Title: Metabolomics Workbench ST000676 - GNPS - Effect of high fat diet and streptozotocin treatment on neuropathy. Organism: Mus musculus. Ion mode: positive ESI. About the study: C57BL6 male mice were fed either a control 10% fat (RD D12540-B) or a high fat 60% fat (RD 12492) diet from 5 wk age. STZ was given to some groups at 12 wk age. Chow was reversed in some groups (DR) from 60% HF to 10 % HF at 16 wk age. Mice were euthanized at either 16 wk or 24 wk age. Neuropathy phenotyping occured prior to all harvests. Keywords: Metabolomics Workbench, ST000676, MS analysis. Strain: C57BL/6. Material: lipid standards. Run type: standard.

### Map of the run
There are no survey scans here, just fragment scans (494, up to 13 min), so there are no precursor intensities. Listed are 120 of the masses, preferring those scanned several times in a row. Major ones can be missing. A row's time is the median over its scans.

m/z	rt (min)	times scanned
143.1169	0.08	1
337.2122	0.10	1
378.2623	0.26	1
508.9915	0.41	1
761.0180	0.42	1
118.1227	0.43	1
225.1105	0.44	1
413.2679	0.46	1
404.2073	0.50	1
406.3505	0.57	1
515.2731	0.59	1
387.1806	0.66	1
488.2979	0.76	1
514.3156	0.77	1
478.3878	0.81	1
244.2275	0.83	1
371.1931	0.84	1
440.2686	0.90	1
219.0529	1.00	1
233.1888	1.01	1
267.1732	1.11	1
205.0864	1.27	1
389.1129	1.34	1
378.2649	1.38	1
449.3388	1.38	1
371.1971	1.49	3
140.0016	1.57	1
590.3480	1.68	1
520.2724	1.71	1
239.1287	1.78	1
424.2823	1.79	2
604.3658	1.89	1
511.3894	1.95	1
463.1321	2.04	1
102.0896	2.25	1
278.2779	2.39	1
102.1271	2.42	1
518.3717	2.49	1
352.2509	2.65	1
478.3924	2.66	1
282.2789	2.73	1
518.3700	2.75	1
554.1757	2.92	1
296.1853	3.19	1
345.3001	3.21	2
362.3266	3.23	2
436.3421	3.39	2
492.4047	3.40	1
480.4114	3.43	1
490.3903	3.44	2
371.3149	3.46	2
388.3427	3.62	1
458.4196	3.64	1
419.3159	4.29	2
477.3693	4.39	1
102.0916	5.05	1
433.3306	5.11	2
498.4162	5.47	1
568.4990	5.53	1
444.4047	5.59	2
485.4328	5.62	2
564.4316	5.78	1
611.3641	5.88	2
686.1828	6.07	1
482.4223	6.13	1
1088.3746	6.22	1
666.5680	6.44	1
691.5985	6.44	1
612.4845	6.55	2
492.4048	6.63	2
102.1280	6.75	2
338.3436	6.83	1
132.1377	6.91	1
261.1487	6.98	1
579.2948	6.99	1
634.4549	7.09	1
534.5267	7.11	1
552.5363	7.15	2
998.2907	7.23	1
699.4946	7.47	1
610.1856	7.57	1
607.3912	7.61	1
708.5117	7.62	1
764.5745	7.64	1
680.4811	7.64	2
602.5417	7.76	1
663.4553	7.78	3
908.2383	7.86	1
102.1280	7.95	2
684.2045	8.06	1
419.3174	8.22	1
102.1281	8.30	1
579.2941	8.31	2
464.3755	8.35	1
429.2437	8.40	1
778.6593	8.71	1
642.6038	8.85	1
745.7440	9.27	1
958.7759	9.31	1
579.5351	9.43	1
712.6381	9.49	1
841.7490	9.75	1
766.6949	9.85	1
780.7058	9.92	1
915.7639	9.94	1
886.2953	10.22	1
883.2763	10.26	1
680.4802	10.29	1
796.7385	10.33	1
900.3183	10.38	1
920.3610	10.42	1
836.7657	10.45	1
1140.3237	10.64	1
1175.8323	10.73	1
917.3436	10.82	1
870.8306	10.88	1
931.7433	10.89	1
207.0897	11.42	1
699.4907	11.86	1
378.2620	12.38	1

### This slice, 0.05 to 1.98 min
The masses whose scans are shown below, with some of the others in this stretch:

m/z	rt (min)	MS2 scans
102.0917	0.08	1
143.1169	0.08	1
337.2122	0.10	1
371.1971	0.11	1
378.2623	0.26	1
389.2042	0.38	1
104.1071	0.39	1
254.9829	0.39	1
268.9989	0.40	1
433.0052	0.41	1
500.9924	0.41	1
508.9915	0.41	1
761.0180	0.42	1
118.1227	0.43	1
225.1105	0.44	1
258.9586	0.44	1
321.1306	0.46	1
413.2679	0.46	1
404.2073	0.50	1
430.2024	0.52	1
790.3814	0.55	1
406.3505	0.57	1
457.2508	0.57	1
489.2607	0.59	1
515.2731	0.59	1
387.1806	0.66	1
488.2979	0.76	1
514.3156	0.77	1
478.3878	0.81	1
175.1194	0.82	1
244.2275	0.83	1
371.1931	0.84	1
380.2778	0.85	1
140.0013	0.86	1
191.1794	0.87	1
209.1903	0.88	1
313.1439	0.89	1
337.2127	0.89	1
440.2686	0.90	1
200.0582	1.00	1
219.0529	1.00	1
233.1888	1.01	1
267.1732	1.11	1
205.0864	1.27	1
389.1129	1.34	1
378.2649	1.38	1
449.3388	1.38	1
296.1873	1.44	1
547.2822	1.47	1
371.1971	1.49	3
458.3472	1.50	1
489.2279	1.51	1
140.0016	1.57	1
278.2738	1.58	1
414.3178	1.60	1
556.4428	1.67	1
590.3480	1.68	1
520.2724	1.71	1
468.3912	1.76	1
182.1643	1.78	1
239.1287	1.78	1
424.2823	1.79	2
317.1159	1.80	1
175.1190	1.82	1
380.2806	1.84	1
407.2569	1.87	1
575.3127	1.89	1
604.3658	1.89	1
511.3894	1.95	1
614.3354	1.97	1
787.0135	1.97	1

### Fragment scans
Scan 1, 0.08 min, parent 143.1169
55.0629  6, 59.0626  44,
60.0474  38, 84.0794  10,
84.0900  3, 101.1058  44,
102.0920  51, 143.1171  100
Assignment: Ion formula C7H15N2O+; adduct and structure open. Confidence 0.97.
Peak formulas, by exact mass: 84.0794: C5H10N+; 101.1058: C5H13N2+; 102.0920: C5H12NO+; 143.1171: C7H15N2O+ (precursor)

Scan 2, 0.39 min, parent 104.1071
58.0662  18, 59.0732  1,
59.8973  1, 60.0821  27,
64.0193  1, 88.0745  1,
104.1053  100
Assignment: [M]+ of C5H14NO: Choline, C[N+](C)(C)CCO. Confidence 0.93.
Ranked candidates for C5H14NO [M]+: Choline, C[N+](C)(C)CCO 0.93; not listed 0.07
Peak formulas, by exact mass: 58.0662: C3H8N+ dimethyliminium; 60.0821: C3H10N+ protonated trimethylamine; 104.1053: C5H14NO+ (precursor)

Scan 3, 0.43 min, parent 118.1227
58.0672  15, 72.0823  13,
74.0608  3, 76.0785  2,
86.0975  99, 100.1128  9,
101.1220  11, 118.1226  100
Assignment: Ion formula C6H16NO+; adduct and structure open. Confidence 1.00.
Ranked candidates for C6H15NO [M+H]+: N,N-diethylethanamine oxide, CC[N+]([O-])(CC)CC 0.11; not listed 0.89
Peak formulas, by exact mass: 86.0975: C5H12N+; 100.1128: C6H14N+; 118.1226: C6H16NO+ (precursor)

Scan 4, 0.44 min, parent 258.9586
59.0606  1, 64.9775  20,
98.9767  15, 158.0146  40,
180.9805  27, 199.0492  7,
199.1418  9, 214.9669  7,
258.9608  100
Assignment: Reads as inorganic or metal-containing ion. Confidence 0.80.

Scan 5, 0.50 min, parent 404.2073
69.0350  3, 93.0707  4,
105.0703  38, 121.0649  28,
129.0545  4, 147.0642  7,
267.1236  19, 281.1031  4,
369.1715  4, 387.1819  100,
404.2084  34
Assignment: C22H30NO6+; most likely C22H26O6 as [M+NH4]+. No structure assigned. Confidence 0.99.
Ranked candidates for C22H26O6 [M+NH4]+: Cc1ccc(C2OC3COC(c4ccc(C)cc4)OC3C(C(O)CO)O2)cc1 0.47; Cc1cccc(C2OC3COC(c4cccc(C)c4)OC3C(C(O)CO)O2)c1 0.06; Cc1ccccc1C1OC2COC(c3ccccc3C)OC2C(C(O)CO)O1 0.05; Cc1ccc(C2OCC(C3OC(c4ccc(C)cc4)OC3C(O)CO)O2)cc1 0.04; not listed 0.38
Peak formulas, by exact mass: 105.0703: C8H9+; 121.0649: C8H9O+; 129.0545: C6H9O3+; 147.0642: C6H11O4+; 267.1236: C14H19O5+; 281.1031: C14H17O6+; 369.1715: C22H25O5+; 387.1819: C22H27O6+; 404.2084: C22H30NO6+ (precursor)

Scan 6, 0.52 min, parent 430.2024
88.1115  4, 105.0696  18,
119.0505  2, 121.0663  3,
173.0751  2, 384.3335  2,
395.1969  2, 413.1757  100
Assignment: Precursor loses NH3 to 413.1757. Candidate ion formulas, none certain: C24H29FNO5+ 0.22; C19H32N3O6S+ 0.11.

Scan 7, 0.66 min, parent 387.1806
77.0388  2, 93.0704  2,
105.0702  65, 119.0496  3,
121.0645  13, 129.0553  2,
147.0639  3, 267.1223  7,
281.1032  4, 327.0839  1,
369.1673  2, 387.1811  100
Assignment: Ion formula C22H27O6+; adduct and structure open. Confidence 0.99.
Peak formulas, by exact mass: 105.0702: C8H9+; 121.0645: C8H9O+; 147.0639: C6H11O4+; 267.1223: C14H19O5+; 281.1032: C14H17O6+; 387.1811: C22H27O6+ (precursor)

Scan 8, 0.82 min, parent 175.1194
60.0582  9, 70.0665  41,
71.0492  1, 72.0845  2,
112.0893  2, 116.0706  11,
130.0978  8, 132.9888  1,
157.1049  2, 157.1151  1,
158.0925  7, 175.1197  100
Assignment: Arginine, C6H14N4O2, [M+H]+, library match (level 2). SMILES N=C(N)NCCCC(N)C(=O)O Isomers are not excluded.
Peak formulas, by exact mass: 70.0665: C4H8N+; 71.0492: C4H7O+; 116.0706: C5H10NO2+ from *CCCC(N)C(=O)O; 130.0978: C5H12N3O+; 158.0925: C6H12N3O2+; 175.1197: C6H15N4O2+ (precursor)

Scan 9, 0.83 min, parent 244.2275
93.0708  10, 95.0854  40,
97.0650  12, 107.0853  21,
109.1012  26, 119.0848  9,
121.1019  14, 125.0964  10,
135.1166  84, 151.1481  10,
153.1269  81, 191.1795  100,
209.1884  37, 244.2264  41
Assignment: Ion formula C14H30NO2+; adduct and structure open. Confidence 0.94.
Peak formulas, by exact mass: 93.0708: C7H9+; 95.0854: C7H11+; 97.0650: C6H9O+; 107.0853: C8H11+; 109.1012: C8H13+; 119.0848: C9H11+; 121.1019: C9H13+; 125.0964: C8H13O+; 151.1481: C11H19+; 191.1795: C14H23+; 209.1884: C14H25O+; 244.2264: C14H30NO2+ (precursor)

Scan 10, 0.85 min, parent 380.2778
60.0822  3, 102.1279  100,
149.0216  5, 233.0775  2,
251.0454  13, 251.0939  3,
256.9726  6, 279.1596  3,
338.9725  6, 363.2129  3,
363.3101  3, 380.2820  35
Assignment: Probably CAR 13:0, C20H39NO4, as [M+Na]+. This ion alone may not settle the call. Confidence 0.84.
Peak formulas, by exact mass: 102.1279: C6H16N+

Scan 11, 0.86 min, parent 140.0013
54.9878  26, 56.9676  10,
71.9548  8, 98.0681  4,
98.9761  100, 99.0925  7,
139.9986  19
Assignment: Reads as inorganic or metal-containing ion. Confidence 0.80.

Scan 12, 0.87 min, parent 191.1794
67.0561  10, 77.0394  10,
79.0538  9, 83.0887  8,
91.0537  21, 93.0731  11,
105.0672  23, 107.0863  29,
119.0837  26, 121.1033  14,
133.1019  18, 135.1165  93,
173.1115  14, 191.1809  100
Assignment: Ion formula C14H23+; adduct and structure open. A better scan would help confirm this. Confidence 0.98.
Peak formulas, by exact mass: 77.0394: C6H5+; 79.0538: C6H7+; 91.0537: C7H7+; 107.0863: C8H11+; 119.0837: C9H11+; 133.1019: C10H13+; 135.1165: C10H15+; 191.1809: C14H23+ (precursor)

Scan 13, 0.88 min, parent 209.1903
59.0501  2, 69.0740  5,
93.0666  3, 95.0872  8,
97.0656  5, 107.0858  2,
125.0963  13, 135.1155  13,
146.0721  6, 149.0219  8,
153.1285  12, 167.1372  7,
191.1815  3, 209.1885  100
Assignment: Ion formula C14H25O+; adduct and structure open. A better scan would help confirm this.

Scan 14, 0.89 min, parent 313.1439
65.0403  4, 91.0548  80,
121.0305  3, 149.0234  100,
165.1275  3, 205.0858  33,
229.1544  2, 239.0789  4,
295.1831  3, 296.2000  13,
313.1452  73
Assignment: Likely Benzyl butyl phthalate, CCCCOC(=O)c1ccccc1C(=O)OCc1ccccc1 or a close isomer (C19H20O4, [M+H]+). Confidence 0.71.
Peak formulas, by exact mass: 91.0548: C7H7+; 149.0234: C8H5O3+; 205.0858: C12H13O3+; 313.1452: C19H21O4+ (precursor)

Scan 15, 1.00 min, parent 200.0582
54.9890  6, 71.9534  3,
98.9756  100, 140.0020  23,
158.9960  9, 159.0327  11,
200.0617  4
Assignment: Reads as calcium adduct ion (CaC7H14NO3+). Confidence 0.58.

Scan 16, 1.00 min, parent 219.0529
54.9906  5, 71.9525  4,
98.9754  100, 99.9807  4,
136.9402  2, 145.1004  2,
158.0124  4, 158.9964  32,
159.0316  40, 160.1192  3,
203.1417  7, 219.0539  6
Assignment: Precursor loses C2H4O2 to 159.0316. Candidate ion formulas, none certain: C8H12ClN2O3+ 0.10.

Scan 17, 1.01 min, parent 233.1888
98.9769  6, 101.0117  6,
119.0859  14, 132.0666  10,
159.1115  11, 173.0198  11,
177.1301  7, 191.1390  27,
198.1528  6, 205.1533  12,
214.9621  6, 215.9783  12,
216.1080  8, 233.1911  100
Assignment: Ion formula C16H25O+; adduct and structure open. A better scan would help confirm this.

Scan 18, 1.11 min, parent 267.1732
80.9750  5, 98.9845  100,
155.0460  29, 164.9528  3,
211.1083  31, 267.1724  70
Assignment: [M+H]+ of C12H27O4P: Tributyl phosphate, CCCCOP(=O)(OCCCC)OCCCC. Confidence 0.92.
Ranked candidates for C12H27O4P [M+H]+: Tributyl phosphate, CCCCOP(=O)(OCCCC)OCCCC 0.92; not listed 0.08
Peak formulas, by exact mass: 80.9750: H2O3P+; 98.9845: H4O4P+; 155.0460: C4H12O4P+; 211.1083: C8H20O4P+ from *OP(=O)(OCCCC)OCCCC; 267.1724: C12H28O4P+ (precursor)

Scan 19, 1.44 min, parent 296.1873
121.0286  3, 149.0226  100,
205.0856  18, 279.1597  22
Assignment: [M+NH4]+ of C16H22O4; a weak lead is Dibutyl phthalate, CCCCOC(=O)c1ccccc1C(=O)OCCCC or something close to it. Confidence 0.53.
Peak formulas, by exact mass: 149.0226: C8H5O3+; 279.1597: C16H23O4+

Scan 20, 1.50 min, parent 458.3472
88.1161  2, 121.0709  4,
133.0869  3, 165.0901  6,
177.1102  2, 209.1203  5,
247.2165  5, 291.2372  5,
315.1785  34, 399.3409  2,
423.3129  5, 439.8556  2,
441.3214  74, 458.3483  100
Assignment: C25H48NO6+; most likely C25H44O6 as [M+NH4]+. No structure assigned. Confidence 0.96.
Ranked candidates for C25H44O6 [M+NH4]+: CCCCCCC(C)(C)c1ccc(OCCOCCOCCOCCOCCO)cc1 0.50; CCCCCCCCCc1ccc(OCCOCCOCCOCCOCCO)cc1 0.06; CCC(C)CCC(CC)c1ccc(OCCOCCOCCOCCOCCO)cc1 0.04; CCCCCC(C)(CC)c1ccc(OCCOCCOCCOCCOCCO)cc1 0.04; not listed 0.36
Peak formulas, by exact mass: 165.0901: C10H13O2+; 315.1785: C16H27O6+; 423.3129: C25H43O5+; 441.3214: C25H45O6+; 458.3483: C25H48NO6+ (precursor)

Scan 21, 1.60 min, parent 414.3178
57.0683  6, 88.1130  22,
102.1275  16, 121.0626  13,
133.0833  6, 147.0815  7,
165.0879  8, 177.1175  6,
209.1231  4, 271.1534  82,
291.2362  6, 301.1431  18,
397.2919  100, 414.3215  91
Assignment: Ion formula C23H44NO5+; adduct and structure open. Confidence 1.00.
Peak formulas, by exact mass: 57.0683: C4H9+; 147.0815: C10H11O+; 271.1534: C14H23O5+; 397.2919: C23H41O5+; 414.3215: C23H44NO5+ (precursor)

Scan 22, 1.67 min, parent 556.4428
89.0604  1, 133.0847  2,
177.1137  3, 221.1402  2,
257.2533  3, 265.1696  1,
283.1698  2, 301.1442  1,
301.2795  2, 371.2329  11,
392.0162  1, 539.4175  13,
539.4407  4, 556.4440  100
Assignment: Ion formula C28H62NO9+; adduct and structure open. Confidence 0.98.
Peak formulas, by exact mass: 89.0604: C4H9O2+; 133.0847: C6H13O3+; 539.4175: C28H59O9+; 556.4440: C28H62NO9+ (precursor)

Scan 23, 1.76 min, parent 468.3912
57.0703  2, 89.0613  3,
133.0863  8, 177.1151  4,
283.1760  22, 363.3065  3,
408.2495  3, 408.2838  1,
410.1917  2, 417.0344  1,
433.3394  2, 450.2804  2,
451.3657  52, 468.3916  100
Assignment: C24H54NO7+; most likely C24H50O7 as [M+NH4]+. No structure assigned. Confidence 0.93.
Ranked candidates for C24H50O7 [M+NH4]+: Hexaethylene glycol monododecyl ether, CCCCCCCCCCCCOCCOCCOCCOCCOCCOCCO 0.45; CCCCCCCCCCC(C)OCCOCCOCCOCCOCCOCCO (in silico) 0.04; CCCCCCCC(CCCC)OCCOCCOCCOCCOCCOCCO 0.03; not listed 0.48
Peak formulas, by exact mass: 283.1760: C12H27O7+; 363.3065: C20H43O5+; 451.3657: C24H51O7+; 468.3916: C24H54NO7+ (precursor)

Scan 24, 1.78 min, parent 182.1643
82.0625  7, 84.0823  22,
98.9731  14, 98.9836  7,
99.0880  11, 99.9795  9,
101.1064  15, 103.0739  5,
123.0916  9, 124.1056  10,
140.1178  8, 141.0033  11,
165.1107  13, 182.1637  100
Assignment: Precursor loses C3H6 to 140.1178, C3H9N to 123.0916. Small ions: 123.0916 C7H11N2+, 101.1064 C5H13N2+.

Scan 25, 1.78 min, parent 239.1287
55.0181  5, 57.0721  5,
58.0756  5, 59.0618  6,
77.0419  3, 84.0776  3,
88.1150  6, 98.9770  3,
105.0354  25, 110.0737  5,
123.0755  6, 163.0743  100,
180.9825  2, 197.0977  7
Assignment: C13H19O4+; most likely C13H18O4 as [M+H]+. No structure assigned. A better scan would help confirm this. Confidence 0.81.
Ranked candidates for C13H18O4 [M+H]+: 1-(2-hydroxypropoxy)propan-2-yl benzoate, CC(O)COCC(C)OC(=O)c1ccccc1 0.29; 3-(3-hydroxypropoxy)propyl benzoate, O=C(OCCCOCCCO)c1ccccc1 0.10; 2-(2-hydroxypropoxy)propyl benzoate, CC(O)COC(C)COC(=O)c1ccccc1 0.05; 1-(1-hydroxypropan-2-yloxy)propan-2-yl benzoate, CC(CO)OCC(C)OC(=O)c1ccccc1 0.05; 2-(1-hydroxypropan-2-yloxy)propyl benzoate, CC(CO)OC(C)COC(=O)c1ccccc1 0.03; not listed 0.48
Peak formulas, by exact mass: 55.0181: C3H3O+; 163.0743: C10H11O2+

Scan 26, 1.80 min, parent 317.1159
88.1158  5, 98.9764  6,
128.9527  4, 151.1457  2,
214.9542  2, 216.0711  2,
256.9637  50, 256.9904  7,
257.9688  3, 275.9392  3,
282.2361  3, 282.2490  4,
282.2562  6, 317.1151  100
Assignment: Ion formula probably C16H22KO4+. This ion alone may not settle the call.

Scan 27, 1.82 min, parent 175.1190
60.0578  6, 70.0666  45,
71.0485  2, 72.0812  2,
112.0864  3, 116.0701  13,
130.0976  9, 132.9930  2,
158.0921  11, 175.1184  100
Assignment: [M+H]+ of Arginine (C6H14N4O2); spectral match. N=C(N)NCCCC(N)C(=O)O Regioisomers cannot be ruled out by MS2.
Peak formulas, by exact mass: 70.0666: C4H8N+; 71.0485: C4H7O+; 72.0812: C4H10N+; 112.0864: C5H10N3+; 116.0701: C5H10NO2+ from *CCCC(N)C(=O)O; 130.0976: C5H12N3O+; 158.0921: C6H12N3O2+; 175.1184: C6H15N4O2+ (precursor)

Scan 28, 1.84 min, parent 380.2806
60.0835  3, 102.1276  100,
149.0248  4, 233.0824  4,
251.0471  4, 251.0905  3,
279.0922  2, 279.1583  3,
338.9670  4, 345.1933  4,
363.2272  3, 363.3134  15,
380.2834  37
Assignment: Small ions: 102.1276 C6H16N+. Candidate ion formulas, none certain: C22H38NO4+ 0.22.

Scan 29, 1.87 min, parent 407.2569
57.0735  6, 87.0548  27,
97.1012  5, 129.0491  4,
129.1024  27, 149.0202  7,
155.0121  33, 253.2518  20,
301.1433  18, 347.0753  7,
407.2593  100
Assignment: Small ions: 97.1012 C7H13+, 87.0548 C3H7N2O+.

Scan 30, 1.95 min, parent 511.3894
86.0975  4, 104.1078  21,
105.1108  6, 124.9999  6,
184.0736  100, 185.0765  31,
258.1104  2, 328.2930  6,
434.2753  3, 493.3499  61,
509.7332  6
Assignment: C25H56N2O6P+; most likely C25H52NO6P as [M+NH4]+. No structure assigned. Confidence 0.75.
Peak formulas, by exact mass: 104.1078: C5H14NO+; 124.9999: C2H6O4P+

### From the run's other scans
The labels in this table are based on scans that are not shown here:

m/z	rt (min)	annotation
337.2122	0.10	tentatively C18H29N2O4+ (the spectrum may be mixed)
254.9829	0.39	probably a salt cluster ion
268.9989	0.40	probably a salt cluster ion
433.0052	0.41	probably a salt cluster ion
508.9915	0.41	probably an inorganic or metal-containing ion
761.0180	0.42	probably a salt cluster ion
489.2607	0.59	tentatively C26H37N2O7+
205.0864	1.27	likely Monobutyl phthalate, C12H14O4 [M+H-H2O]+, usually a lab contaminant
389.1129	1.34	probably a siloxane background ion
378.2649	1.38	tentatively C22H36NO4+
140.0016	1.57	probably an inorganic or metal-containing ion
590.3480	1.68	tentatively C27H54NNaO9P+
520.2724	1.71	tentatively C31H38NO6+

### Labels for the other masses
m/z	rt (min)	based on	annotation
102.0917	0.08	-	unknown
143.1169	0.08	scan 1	C7H15N2O+
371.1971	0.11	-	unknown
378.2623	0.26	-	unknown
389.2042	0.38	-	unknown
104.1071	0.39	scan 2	Choline, C5H14NO [M]+
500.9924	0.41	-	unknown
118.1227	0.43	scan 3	C6H16NO+
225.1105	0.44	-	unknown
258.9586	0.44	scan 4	probably an inorganic or metal-containing ion
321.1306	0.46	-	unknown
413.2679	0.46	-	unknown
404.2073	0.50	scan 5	probably C22H26O6 [M+NH4]+
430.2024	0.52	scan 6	unknown
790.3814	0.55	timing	probably [2M+NH4]+ of the molecule that gives 404.2073 (C22H26O6)
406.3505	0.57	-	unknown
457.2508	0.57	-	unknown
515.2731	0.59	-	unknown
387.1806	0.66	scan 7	C22H27O6+
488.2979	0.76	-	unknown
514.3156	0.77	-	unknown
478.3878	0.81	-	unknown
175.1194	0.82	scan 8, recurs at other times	putatively Arginine, C6H14N4O2 [M+H]+ (perhaps background, or a peak's tail)
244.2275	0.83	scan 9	C14H30NO2+
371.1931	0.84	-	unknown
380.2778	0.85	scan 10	likely CAR 13:0, C20H39NO4 [M+Na]+
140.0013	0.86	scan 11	probably an inorganic or metal-containing ion
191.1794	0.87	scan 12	probably C14H23+
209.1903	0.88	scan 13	probably C14H25O+
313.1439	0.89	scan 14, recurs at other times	likely Benzyl butyl phthalate or an isomer, C19H20O4 [M+H]+, usually a lab contaminant (perhaps background, or a peak's tail)
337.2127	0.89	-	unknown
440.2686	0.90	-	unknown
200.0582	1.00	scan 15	probably a calcium adduct ion
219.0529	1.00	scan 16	unknown
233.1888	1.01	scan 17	probably C16H25O+
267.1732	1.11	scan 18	Tributyl phosphate, C12H27O4P [M+H]+, usually a lab contaminant
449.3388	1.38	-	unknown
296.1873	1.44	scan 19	tentatively Dibutyl phthalate or an isomer, C16H22O4 [M+NH4]+, usually a lab contaminant
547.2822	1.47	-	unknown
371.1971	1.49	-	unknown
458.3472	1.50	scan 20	probably C25H44O6 [M+NH4]+
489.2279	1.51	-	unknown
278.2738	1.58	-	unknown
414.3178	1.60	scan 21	C23H44NO5+
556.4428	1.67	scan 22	C28H62NO9+
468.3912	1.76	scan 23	probably C24H50O7 [M+NH4]+
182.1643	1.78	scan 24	unknown
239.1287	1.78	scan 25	probably C13H18O4 [M+H]+
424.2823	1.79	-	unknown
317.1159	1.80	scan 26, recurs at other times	tentatively C16H22KO4+ (perhaps background, or a peak's tail)
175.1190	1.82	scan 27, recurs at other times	putatively Arginine, C6H14N4O2 [M+H]+ (perhaps background, or a peak's tail)
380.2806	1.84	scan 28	unknown
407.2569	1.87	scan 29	unknown
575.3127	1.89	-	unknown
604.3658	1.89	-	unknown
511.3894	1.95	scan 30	probably C25H52NO6P [M+NH4]+
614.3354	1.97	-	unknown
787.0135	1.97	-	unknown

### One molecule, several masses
- At 0.50 min, 2 masses probably come from one molecule, C22H26O6: 404.2073 [M+NH4]+ and 790.3814 [2M+NH4]+.